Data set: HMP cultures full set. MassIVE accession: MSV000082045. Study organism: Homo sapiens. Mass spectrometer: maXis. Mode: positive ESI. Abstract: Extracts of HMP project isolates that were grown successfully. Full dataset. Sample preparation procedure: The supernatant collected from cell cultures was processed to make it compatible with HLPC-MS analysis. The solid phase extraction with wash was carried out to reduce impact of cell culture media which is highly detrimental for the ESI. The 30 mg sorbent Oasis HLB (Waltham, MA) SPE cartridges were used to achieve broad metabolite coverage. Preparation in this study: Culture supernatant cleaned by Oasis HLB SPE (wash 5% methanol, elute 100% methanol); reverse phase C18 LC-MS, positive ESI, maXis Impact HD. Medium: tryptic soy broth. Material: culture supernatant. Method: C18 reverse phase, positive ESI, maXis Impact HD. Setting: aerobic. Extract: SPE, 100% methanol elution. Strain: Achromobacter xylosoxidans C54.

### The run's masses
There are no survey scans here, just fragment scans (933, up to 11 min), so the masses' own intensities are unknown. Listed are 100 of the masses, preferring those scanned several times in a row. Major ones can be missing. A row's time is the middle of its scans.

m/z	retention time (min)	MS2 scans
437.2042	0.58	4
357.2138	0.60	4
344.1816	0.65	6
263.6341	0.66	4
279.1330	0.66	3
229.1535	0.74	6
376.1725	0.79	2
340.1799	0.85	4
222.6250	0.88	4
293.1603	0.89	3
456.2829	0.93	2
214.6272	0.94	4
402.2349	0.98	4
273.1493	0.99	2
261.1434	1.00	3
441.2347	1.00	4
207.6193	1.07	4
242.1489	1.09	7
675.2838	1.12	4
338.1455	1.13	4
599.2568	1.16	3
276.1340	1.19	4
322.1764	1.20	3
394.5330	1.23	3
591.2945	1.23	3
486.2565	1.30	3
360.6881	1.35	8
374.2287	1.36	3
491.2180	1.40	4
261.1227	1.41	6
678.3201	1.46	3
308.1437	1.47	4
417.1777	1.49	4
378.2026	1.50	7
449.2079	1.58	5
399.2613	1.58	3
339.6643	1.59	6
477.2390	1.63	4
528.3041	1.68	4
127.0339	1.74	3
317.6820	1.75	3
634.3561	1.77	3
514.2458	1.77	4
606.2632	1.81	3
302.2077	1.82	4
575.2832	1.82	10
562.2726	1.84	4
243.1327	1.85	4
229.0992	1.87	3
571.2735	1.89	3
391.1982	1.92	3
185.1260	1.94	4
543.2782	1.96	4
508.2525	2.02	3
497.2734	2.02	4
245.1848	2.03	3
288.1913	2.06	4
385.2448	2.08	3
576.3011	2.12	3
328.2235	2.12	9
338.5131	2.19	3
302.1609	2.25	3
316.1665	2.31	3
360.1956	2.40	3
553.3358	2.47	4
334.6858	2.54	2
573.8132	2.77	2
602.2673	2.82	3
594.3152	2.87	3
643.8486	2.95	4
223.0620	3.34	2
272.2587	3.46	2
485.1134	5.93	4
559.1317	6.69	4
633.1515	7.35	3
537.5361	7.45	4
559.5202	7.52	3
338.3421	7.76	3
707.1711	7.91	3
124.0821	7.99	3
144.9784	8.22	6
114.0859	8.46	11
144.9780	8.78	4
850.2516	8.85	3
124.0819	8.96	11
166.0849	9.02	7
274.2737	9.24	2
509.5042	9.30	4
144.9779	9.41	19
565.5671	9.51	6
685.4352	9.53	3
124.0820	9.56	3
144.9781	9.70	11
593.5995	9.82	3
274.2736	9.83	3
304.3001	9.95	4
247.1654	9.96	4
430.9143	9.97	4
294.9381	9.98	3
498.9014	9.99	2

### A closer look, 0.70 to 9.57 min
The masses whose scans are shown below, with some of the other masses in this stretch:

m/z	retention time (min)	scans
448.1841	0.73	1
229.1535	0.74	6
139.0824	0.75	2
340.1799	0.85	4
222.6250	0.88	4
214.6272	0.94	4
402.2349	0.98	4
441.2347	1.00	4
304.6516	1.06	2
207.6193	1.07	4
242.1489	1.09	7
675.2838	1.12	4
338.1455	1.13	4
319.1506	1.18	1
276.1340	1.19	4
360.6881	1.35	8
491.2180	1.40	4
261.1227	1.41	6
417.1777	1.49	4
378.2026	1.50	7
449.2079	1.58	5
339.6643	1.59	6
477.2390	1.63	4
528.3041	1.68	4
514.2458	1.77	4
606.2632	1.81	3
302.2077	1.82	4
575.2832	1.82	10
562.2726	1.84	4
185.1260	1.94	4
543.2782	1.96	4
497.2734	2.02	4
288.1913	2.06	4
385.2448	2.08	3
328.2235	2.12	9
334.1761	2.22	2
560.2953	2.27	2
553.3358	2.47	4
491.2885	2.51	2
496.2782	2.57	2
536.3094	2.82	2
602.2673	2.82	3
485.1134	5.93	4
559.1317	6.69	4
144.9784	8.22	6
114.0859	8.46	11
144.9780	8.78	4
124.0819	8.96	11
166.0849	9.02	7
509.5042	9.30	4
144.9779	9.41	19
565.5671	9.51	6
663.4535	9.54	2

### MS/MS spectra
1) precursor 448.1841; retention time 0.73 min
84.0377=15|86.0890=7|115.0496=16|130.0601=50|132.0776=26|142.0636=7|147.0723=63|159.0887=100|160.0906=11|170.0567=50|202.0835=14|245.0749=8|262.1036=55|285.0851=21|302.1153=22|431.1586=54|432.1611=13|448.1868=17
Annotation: Tentatively NC(=O)CCC(NC(=O)C(CC(=O)O)NC(=O)C(N)Cc1c[nH]c2ccccc12)C(=O)O or a related isomer (C20H25N5O7, [M+H]+). Class: Polypeptides.
Peak formulas, by exact mass: 115.0496: C4H7N2O2+ | 130.0601: C4H8N3O2+ | 142.0636: C10H8N+ | 262.1036: C9H16N3O6+ | 285.0851: C15H13N2O4+

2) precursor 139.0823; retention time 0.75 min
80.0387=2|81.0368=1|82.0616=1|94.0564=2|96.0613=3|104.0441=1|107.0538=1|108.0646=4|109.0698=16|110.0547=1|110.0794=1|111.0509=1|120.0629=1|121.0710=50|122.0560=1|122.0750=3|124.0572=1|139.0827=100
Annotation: Mass differences fit H2O to 121.0710. By mass alone: 108.0646 C3H10NO3+.

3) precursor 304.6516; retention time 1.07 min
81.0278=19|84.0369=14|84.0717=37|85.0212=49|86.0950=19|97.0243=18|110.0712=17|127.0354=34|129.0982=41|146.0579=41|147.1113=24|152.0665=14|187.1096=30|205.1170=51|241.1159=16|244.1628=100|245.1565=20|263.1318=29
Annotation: By mass alone: 86.0950 C5H12N+. Commonly read as 86.0950 (leucine or isoleucine immonium), though other structures fit.

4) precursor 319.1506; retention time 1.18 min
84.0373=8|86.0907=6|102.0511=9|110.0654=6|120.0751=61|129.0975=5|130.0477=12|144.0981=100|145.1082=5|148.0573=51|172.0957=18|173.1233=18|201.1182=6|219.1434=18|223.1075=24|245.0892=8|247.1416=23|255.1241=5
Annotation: Tentative composition C13H23N2O7+. Much of the strong signal is not assigned to this ion.

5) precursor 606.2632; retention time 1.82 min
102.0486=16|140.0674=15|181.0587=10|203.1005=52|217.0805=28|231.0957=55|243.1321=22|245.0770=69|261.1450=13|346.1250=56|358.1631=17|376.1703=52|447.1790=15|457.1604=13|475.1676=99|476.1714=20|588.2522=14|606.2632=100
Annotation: C24H40N5O13+; most likely C24H39N5O13 as [M+H]+. No structure assigned.
Peak formulas, by exact mass: 217.0805: C8H13N2O5+ | 243.1321: C11H19N2O4+ | 245.0770: C9H13N2O6+ | 261.1450: C11H21N2O5+ | 346.1250: C13H20N3O8+ | 358.1631: C17H26O8+• | 376.1703: C15H26N3O8+ | 447.1790: C15H31N2O13+ | 457.1604: C23H25N2O8+ | 588.2522: C24H38N5O12+ (loss of H2O) | 606.2632: C24H40N5O13+ precursor

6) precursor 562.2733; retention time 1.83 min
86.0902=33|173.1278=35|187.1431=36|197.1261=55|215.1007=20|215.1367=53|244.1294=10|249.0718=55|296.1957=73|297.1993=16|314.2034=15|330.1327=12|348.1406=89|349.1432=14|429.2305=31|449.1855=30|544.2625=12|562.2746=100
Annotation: C23H40N5O11+; most likely C23H39N5O11 as [M+H]+. No structure assigned. Class: Carboxylic acids and derivatives.
Peak formulas, by exact mass: 173.1278: C8H17N2O2+ | 187.1431: C9H19N2O2+ | 197.1261: C8H15N5O+• | 244.1294: C10H18N3O4+ | 249.0718: C8H13N2O7+ | 296.1957: C15H26N3O3+ | 314.2034: C10H28N5O6+ | 348.1406: C13H22N3O8+ | 449.1855: C17H29N4O10+ | 544.2625: C23H38N5O10+ (loss of H2O) | 562.2746: C23H40N5O11+ precursor

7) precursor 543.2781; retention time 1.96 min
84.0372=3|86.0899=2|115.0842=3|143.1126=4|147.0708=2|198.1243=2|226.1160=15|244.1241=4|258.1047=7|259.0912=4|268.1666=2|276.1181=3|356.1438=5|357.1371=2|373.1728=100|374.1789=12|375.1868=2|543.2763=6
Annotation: C23H39N6O9+; most likely C23H38N6O9 as [M+H]+. No structure assigned.
Candidates for C23H38N6O9 [M+H]+, with the chance of each: CCC(C)C(NC(=O)CN)C(=O)N1CCCC1C(=O)NC(CCC(N)=O)C(=O)NC(CCC(=O)O)C(=O)O (in silico), p=12% | CC(C)CC(NC(=O)CN)C(=O)N1CCCC1C(=O)NC(CCC(N)=O)C(=O)NC(CCC(=O)O)C(=O)O (in silico), p=9% | something else, p=79%
Peak formulas, by exact mass: 258.1047: C5H16N5O7+ | 356.1438: C15H22N3O7+ | 543.2763: C23H39N6O9+ precursor

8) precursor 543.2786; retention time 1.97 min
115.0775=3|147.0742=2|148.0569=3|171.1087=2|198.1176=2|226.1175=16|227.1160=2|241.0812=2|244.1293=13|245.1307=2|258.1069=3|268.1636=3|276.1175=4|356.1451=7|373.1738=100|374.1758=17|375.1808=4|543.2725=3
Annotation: C23H39N6O9+; most likely C23H38N6O9 as [M+H]+. No structure assigned.
Peak formulas, by exact mass: 226.1175: C10H16N3O3+ | 244.1293: C10H18N3O4+ | 276.1175: C10H18N3O6+ | 356.1451: C15H22N3O7+ | 373.1738: C20H25N2O5+ | 543.2725: C23H39N6O9+ precursor

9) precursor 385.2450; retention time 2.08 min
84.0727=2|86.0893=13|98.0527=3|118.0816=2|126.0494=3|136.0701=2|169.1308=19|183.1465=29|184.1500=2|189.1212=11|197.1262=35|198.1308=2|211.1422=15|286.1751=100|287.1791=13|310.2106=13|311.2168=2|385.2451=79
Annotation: C18H33N4O5+; most likely C18H32N4O5 as [M+H]+. No structure assigned. Class: Polypeptides.
Candidates for C18H32N4O5 [M+H]+, with the chance of each: CC(C)CC(NC(=O)C1CCCN1C(=O)C(N)C(C)C)C(=O)NCC(=O)O (in silico), p=7% | CCC(C)C(NC(=O)C1CCCN1C(=O)C(N)C(C)C)C(=O)NCC(=O)O (in silico), p=4% | something else, p=89%
Peak formulas, by exact mass: 211.1422: C11H19N2O2+ | 286.1751: C13H24N3O4+ (loss of C5H9NO) | 310.2106: C16H28N3O3+ (loss of C2H5NO2) | 385.2451: C18H33N4O5+ precursor

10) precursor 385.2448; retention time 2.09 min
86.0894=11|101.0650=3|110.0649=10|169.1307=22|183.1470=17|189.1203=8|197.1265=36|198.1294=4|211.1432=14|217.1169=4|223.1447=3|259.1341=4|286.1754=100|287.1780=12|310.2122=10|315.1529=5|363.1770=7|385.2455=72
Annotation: C18H33N4O5+; most likely C18H32N4O5 as [M+H]+. No structure assigned. Class: Polypeptides.
Candidates for C18H32N4O5 [M+H]+, with the chance of each: CC(C)CC(NC(=O)C1CCCN1C(=O)C(N)C(C)C)C(=O)NCC(=O)O (in silico), p=7% | CCC(C)C(NC(=O)C1CCCN1C(=O)C(N)C(C)C)C(=O)NCC(=O)O (in silico), p=4% | something else, p=89%
Peak formulas, by exact mass: 197.1265: C10H17N2O2+ | 211.1432: C11H19N2O2+ | 286.1754: C13H24N3O4+ (loss of C5H9NO) | 310.2122: C16H28N3O3+ (loss of C2H5NO2) | 385.2455: C18H33N4O5+ precursor

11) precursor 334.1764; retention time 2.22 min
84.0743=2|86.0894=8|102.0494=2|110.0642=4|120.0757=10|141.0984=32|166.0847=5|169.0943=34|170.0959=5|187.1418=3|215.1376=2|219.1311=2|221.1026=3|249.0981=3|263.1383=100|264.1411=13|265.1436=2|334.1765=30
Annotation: C17H24N3O4+; most likely C17H23N3O4 as [M+H]+. No structure assigned.
Candidates for C17H23N3O4 [M+H]+, with the chance of each: Ala-Pro-Phe, CC(N)C(=O)N1CCCC1C(=O)NC(Cc1ccccc1)C(=O)O, p=46% | something else, p=54%
Peak formulas, by exact mass: 120.0757: C3H10N3O2+ | 166.0847: C9H12NO2+ | 263.1383: C14H19N2O3+ (loss of C3H5NO) | 334.1765: C17H24N3O4+ precursor

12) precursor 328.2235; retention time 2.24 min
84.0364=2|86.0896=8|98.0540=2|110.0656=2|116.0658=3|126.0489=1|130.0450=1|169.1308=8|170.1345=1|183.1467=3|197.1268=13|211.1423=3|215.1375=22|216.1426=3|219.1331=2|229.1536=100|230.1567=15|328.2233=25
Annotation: C16H30N3O4+; most likely C16H29N3O4 as [M+H]+. No structure assigned. Class: Carboxylic acids and derivatives.
Candidates for C16H29N3O4 [M+H]+, with the chance of each: Diprotin B, CC(C)CC(NC(=O)C1CCCN1C(=O)C(N)C(C)C)C(=O)O, p=50% | CCC(C)C(NC(=O)C1CCCN1C(=O)C(N)C(C)C)C(=O)O, p=31% | something else, p=19%
Peak formulas, by exact mass: 197.1268: C10H17N2O2+ | 215.1375: C10H19N2O3+ | 229.1536: C11H21N2O3+ (loss of C5H9NO) | 328.2233: C16H30N3O4+ precursor

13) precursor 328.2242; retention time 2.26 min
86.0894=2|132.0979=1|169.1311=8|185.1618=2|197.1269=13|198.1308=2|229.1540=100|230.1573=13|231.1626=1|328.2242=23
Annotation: C16H30N3O4+; most likely C16H29N3O4 as [M+H]+. No structure assigned. Class: Carboxylic acids and derivatives.
Candidates for C16H29N3O4 [M+H]+, with the chance of each: Diprotin B, CC(C)CC(NC(=O)C1CCCN1C(=O)C(N)C(C)C)C(=O)O, p=50% | CCC(C)C(NC(=O)C1CCCN1C(=O)C(N)C(C)C)C(=O)O, p=31% | something else, p=19%
Peak formulas, by exact mass: 197.1269: C10H17N2O2+ | 229.1540: C11H21N2O3+ (loss of C5H9NO) | 328.2242: C16H30N3O4+ precursor

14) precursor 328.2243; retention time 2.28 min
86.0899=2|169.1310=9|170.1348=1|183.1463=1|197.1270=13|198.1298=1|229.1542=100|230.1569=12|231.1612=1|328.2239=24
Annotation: C16H30N3O4+; most likely C16H29N3O4 as [M+H]+. No structure assigned. Class: Carboxylic acids and derivatives.
Candidates for C16H29N3O4 [M+H]+, with the chance of each: Diprotin B, CC(C)CC(NC(=O)C1CCCN1C(=O)C(N)C(C)C)C(=O)O, p=50% | CCC(C)C(NC(=O)C1CCCN1C(=O)C(N)C(C)C)C(=O)O, p=31% | something else, p=19%
Peak formulas, by exact mass: 197.1270: C10H17N2O2+ | 229.1542: C11H21N2O3+ (loss of C5H9NO) | 328.2239: C16H30N3O4+ precursor

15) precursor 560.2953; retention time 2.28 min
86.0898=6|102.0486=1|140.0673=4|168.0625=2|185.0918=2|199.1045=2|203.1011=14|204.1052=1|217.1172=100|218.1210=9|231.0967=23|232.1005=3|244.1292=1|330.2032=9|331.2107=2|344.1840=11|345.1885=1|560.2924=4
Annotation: C24H42N5O10+; most likely C24H41N5O10 as [M+H]+. No structure assigned. Class: Polypeptides.
Candidates for C24H41N5O10 [M+H]+, with the chance of each: CCC(C)C(NC(=O)C(CCC(=O)O)NC(=O)C(N)C(C)O)C(=O)N1CCCC1C(=O)NC(C(=O)O)C(C)O (in silico), p=12% | CC(C)CC(NC(=O)C(CCC(=O)O)NC(=O)C(N)C(C)O)C(=O)N1CCCC1C(=O)NC(C(=O)O)C(C)O (in silico), p=7% | something else, p=81%
Peak formulas, by exact mass: 203.1011: C8H15N2O4+ | 217.1172: C9H17N2O4+ | 231.0967: C9H15N2O5+ | 344.1840: C17H28O7+• | 560.2924: C24H42N5O10+ precursor

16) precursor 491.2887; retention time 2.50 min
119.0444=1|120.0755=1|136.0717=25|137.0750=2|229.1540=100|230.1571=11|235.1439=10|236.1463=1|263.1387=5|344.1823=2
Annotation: The ion is C25H39N4O6+. Class: Carboxylic acids and derivatives.
Peak formulas, by exact mass: 136.0717: C3H10N3O3+ | 229.1540: C11H21N2O3+ | 235.1439: C13H19N2O2+ | 263.1387: C14H19N2O3+

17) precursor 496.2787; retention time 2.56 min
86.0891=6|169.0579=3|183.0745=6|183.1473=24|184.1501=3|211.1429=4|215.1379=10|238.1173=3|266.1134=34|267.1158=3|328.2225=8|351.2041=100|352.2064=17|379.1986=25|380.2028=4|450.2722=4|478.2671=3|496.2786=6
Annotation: C23H38N5O7+; most likely C23H37N5O7 as [M+H]+. No structure assigned. Class: Polypeptides.
Candidates for C23H37N5O7 [M+H]+, with the chance of each: CCC(C)C(NC(=O)C1CCCN1C(=O)CNC(=O)C1CCC(=O)N1)C(=O)NC(C(=O)O)C(C)C (in silico), p=15% | CC(C)CC(NC(=O)C1CCCN1C(=O)CNC(=O)C1CCC(=O)N1)C(=O)NC(C(=O)O)C(C)C (in silico), p=4% | something else, p=81%
Peak formulas, by exact mass: 215.1379: C10H19N2O3+ | 266.1134: C12H16N3O4+ | 328.2225: C16H30N3O4+ | 450.2722: C22H36N5O5+ (loss of CH2O2) | 496.2786: C23H38N5O7+ precursor

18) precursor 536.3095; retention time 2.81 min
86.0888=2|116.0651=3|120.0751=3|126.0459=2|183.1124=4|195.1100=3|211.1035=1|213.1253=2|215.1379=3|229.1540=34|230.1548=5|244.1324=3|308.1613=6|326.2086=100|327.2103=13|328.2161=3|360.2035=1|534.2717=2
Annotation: C26H42N5O7+; most likely C26H41N5O7 as [M+H]+. No structure assigned. Class: Polypeptides.
Candidates for C26H41N5O7 [M+H]+, with the chance of each: CCC(C)C(NC(=O)C1CCCN1C(=O)C1CCCN1C(=O)C(NC(=O)C1CCC(=O)N1)C(C)C)C(=O)O (in silico), p=10% | CC(C)CC(NC(=O)C1CCCN1C(=O)C1CCCN1C(=O)C(NC(=O)C1CCC(=O)N1)C(C)C)C(=O)O (in silico), p=6% | something else, p=84%
Peak formulas, by exact mass: 229.1540: C11H21N2O3+

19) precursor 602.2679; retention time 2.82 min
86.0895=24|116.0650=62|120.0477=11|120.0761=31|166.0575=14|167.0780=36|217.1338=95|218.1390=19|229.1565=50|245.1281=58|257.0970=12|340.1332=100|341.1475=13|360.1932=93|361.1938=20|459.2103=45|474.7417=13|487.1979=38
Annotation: C29H40N5O7S+; most likely C29H39N5O7S as [M+H]+. No structure assigned. Class: Polypeptides.
Candidates for C29H39N5O7S [M+H]+, with the chance of each: CSCCC(NC(=O)C1CCC(=O)N1)C(=O)N1CCCC1C(=O)NC(Cc1ccccc1)C(=O)N1CCCC1C(=O)O (in silico), p=21% | something else, p=79%
Peak formulas, by exact mass: 120.0477: C4H10NOS+ | 120.0761: C3H10N3O2+ | 217.1338: C13H17N2O+ | 245.1281: C14H17N2O2+

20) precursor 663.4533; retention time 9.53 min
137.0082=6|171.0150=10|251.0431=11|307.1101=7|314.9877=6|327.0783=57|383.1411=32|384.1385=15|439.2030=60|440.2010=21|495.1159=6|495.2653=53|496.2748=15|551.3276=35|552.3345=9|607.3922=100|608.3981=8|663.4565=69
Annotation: Level 3: C42H63O4P | [M+H]+ | Tris(2,4-di-tert-butylphenyl)phosphate or isomer | CC(C)(C)c1ccc(OP(=O)(Oc2ccc(C(C)(C)C)cc2C(C)(C)C)Oc2ccc(C(C)(C)C)cc2C(C)(C)C)c(C(C)(C)C)c1. Class: Organic phosphoric acids and derivatives.
Peak formulas, by exact mass: 383.1411: C22H24O4P+ | 439.2030: C26H32O4P+ | 495.2653: C30H40O4P+ | 496.2748: C30H41O4P+• | 551.3276: C34H48O4P+ | 607.3922: C38H56O4P+ (loss of C4H8) | 663.4565: C42H64O4P+ precursor

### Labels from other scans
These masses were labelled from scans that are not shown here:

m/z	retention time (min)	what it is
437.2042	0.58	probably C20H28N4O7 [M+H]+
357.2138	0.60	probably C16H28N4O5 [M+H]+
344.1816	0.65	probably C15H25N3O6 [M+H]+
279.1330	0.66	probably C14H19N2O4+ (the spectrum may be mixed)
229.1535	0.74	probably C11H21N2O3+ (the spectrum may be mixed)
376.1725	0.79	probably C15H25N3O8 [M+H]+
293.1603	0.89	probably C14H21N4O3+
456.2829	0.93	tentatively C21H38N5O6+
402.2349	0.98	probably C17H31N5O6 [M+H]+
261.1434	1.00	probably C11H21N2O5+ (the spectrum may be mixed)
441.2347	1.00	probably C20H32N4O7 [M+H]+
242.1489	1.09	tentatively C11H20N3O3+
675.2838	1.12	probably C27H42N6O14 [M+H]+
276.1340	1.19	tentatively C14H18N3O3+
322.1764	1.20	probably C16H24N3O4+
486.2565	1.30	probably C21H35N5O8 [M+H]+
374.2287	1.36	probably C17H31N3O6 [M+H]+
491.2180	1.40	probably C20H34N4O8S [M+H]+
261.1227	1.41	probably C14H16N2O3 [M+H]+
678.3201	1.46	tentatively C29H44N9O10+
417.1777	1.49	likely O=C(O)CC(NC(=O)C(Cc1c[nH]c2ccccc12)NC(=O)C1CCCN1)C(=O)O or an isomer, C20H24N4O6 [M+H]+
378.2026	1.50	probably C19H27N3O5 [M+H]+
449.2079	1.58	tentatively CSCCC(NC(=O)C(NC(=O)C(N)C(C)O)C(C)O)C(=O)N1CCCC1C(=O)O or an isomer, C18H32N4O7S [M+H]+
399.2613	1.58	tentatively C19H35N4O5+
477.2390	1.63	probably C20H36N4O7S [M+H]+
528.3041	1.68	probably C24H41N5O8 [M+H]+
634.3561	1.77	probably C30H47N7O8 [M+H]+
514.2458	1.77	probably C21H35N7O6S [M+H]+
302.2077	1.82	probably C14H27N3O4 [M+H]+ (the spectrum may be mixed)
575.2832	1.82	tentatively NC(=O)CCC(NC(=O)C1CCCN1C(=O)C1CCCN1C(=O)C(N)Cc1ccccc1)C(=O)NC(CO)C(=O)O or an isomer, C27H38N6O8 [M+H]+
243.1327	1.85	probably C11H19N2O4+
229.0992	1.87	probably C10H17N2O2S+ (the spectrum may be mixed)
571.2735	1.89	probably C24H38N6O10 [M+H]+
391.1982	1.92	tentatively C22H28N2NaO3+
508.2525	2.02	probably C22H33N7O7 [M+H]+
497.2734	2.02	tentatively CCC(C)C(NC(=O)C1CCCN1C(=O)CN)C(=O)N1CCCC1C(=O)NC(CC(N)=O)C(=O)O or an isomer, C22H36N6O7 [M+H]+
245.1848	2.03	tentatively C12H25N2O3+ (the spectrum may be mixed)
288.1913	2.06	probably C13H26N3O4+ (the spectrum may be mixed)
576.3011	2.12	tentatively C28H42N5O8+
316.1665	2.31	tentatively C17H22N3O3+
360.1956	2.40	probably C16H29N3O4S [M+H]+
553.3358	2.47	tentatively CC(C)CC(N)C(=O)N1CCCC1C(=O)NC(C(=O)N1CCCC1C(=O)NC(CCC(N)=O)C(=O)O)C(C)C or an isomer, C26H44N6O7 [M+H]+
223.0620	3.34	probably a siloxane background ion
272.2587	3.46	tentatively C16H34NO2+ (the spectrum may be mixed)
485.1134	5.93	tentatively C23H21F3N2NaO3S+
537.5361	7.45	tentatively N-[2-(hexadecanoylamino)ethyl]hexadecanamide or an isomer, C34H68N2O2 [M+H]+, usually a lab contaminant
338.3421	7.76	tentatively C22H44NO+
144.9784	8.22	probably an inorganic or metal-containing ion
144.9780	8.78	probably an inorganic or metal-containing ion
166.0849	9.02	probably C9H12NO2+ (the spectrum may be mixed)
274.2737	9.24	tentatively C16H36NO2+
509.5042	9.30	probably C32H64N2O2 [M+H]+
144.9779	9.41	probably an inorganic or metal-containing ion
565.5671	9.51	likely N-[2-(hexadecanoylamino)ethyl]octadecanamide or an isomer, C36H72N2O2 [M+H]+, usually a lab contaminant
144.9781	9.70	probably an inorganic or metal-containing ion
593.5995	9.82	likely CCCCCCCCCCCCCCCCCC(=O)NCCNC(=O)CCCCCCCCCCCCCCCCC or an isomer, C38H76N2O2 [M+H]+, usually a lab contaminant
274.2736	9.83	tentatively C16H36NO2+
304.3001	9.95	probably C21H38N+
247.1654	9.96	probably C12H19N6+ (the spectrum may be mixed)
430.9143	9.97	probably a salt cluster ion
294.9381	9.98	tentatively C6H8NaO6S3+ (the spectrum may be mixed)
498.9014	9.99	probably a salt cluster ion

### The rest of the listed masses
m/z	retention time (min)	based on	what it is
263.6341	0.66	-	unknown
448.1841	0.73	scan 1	tentatively NC(=O)CCC(NC(=O)C(CC(=O)O)NC(=O)C(N)Cc1c[nH]c2ccccc12)C(=O)O or an isomer, C20H25N5O7 [M+H]+
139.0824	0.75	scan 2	unknown
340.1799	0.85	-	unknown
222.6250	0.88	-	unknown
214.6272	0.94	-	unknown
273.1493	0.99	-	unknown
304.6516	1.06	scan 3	unknown
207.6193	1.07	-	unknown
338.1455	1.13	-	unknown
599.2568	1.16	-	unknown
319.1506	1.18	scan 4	tentatively C13H23N2O7+ (the spectrum may be mixed)
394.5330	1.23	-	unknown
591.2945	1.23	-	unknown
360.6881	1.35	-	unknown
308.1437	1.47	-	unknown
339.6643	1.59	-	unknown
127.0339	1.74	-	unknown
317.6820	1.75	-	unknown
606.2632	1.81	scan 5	probably C24H39N5O13 [M+H]+
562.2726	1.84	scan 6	probably C23H39N5O11 [M+H]+
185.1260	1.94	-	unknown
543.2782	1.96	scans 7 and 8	probably C23H38N6O9 [M+H]+
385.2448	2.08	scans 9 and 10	probably C18H32N4O5 [M+H]+
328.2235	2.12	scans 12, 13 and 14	probably C16H29N3O4 [M+H]+
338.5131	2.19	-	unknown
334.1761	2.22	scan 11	probably C17H23N3O4 [M+H]+
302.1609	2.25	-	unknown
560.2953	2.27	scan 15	probably C24H41N5O10 [M+H]+
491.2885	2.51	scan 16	C25H39N4O6+
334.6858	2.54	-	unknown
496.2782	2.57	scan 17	probably C23H37N5O7 [M+H]+
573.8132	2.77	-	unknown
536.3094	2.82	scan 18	probably C26H41N5O7 [M+H]+
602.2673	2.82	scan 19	probably C29H39N5O7S [M+H]+
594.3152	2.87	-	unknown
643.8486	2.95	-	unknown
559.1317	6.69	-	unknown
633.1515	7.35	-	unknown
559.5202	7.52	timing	probably [M+Na]+ of the molecule that gives 537.5361 (tentatively N-[2-(hexadecanoylamino)ethyl]hexadecanamide or an isomer), usually a lab contaminant
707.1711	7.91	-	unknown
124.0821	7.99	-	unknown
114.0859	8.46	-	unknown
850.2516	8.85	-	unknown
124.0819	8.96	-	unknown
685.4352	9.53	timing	probably [M+Na]+ of the molecule that gives 663.4535 (tentatively Tris(2,4-di-tert-butylphenyl)phosphate or an isomer), usually a lab contaminant
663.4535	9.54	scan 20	tentatively Tris(2,4-di-tert-butylphenyl)phosphate or an isomer, C42H63O4P [M+H]+, usually a lab contaminant
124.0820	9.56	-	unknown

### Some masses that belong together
- At 7.45 min, 2 masses probably come from one molecule, tentatively N-[2-(hexadecanoylamino)ethyl]hexadecanamide or an isomer (C34H68N2O2), usually a lab contaminant: 537.5361 [M+H]+ and 559.5202 [M+Na]+.
- At 9.54 min, 2 masses probably come from one molecule, tentatively Tris(2,4-di-tert-butylphenyl)phosphate or an isomer (C42H63O4P), usually a lab contaminant: 663.4535 [M+H]+ and 685.4352 [M+Na]+.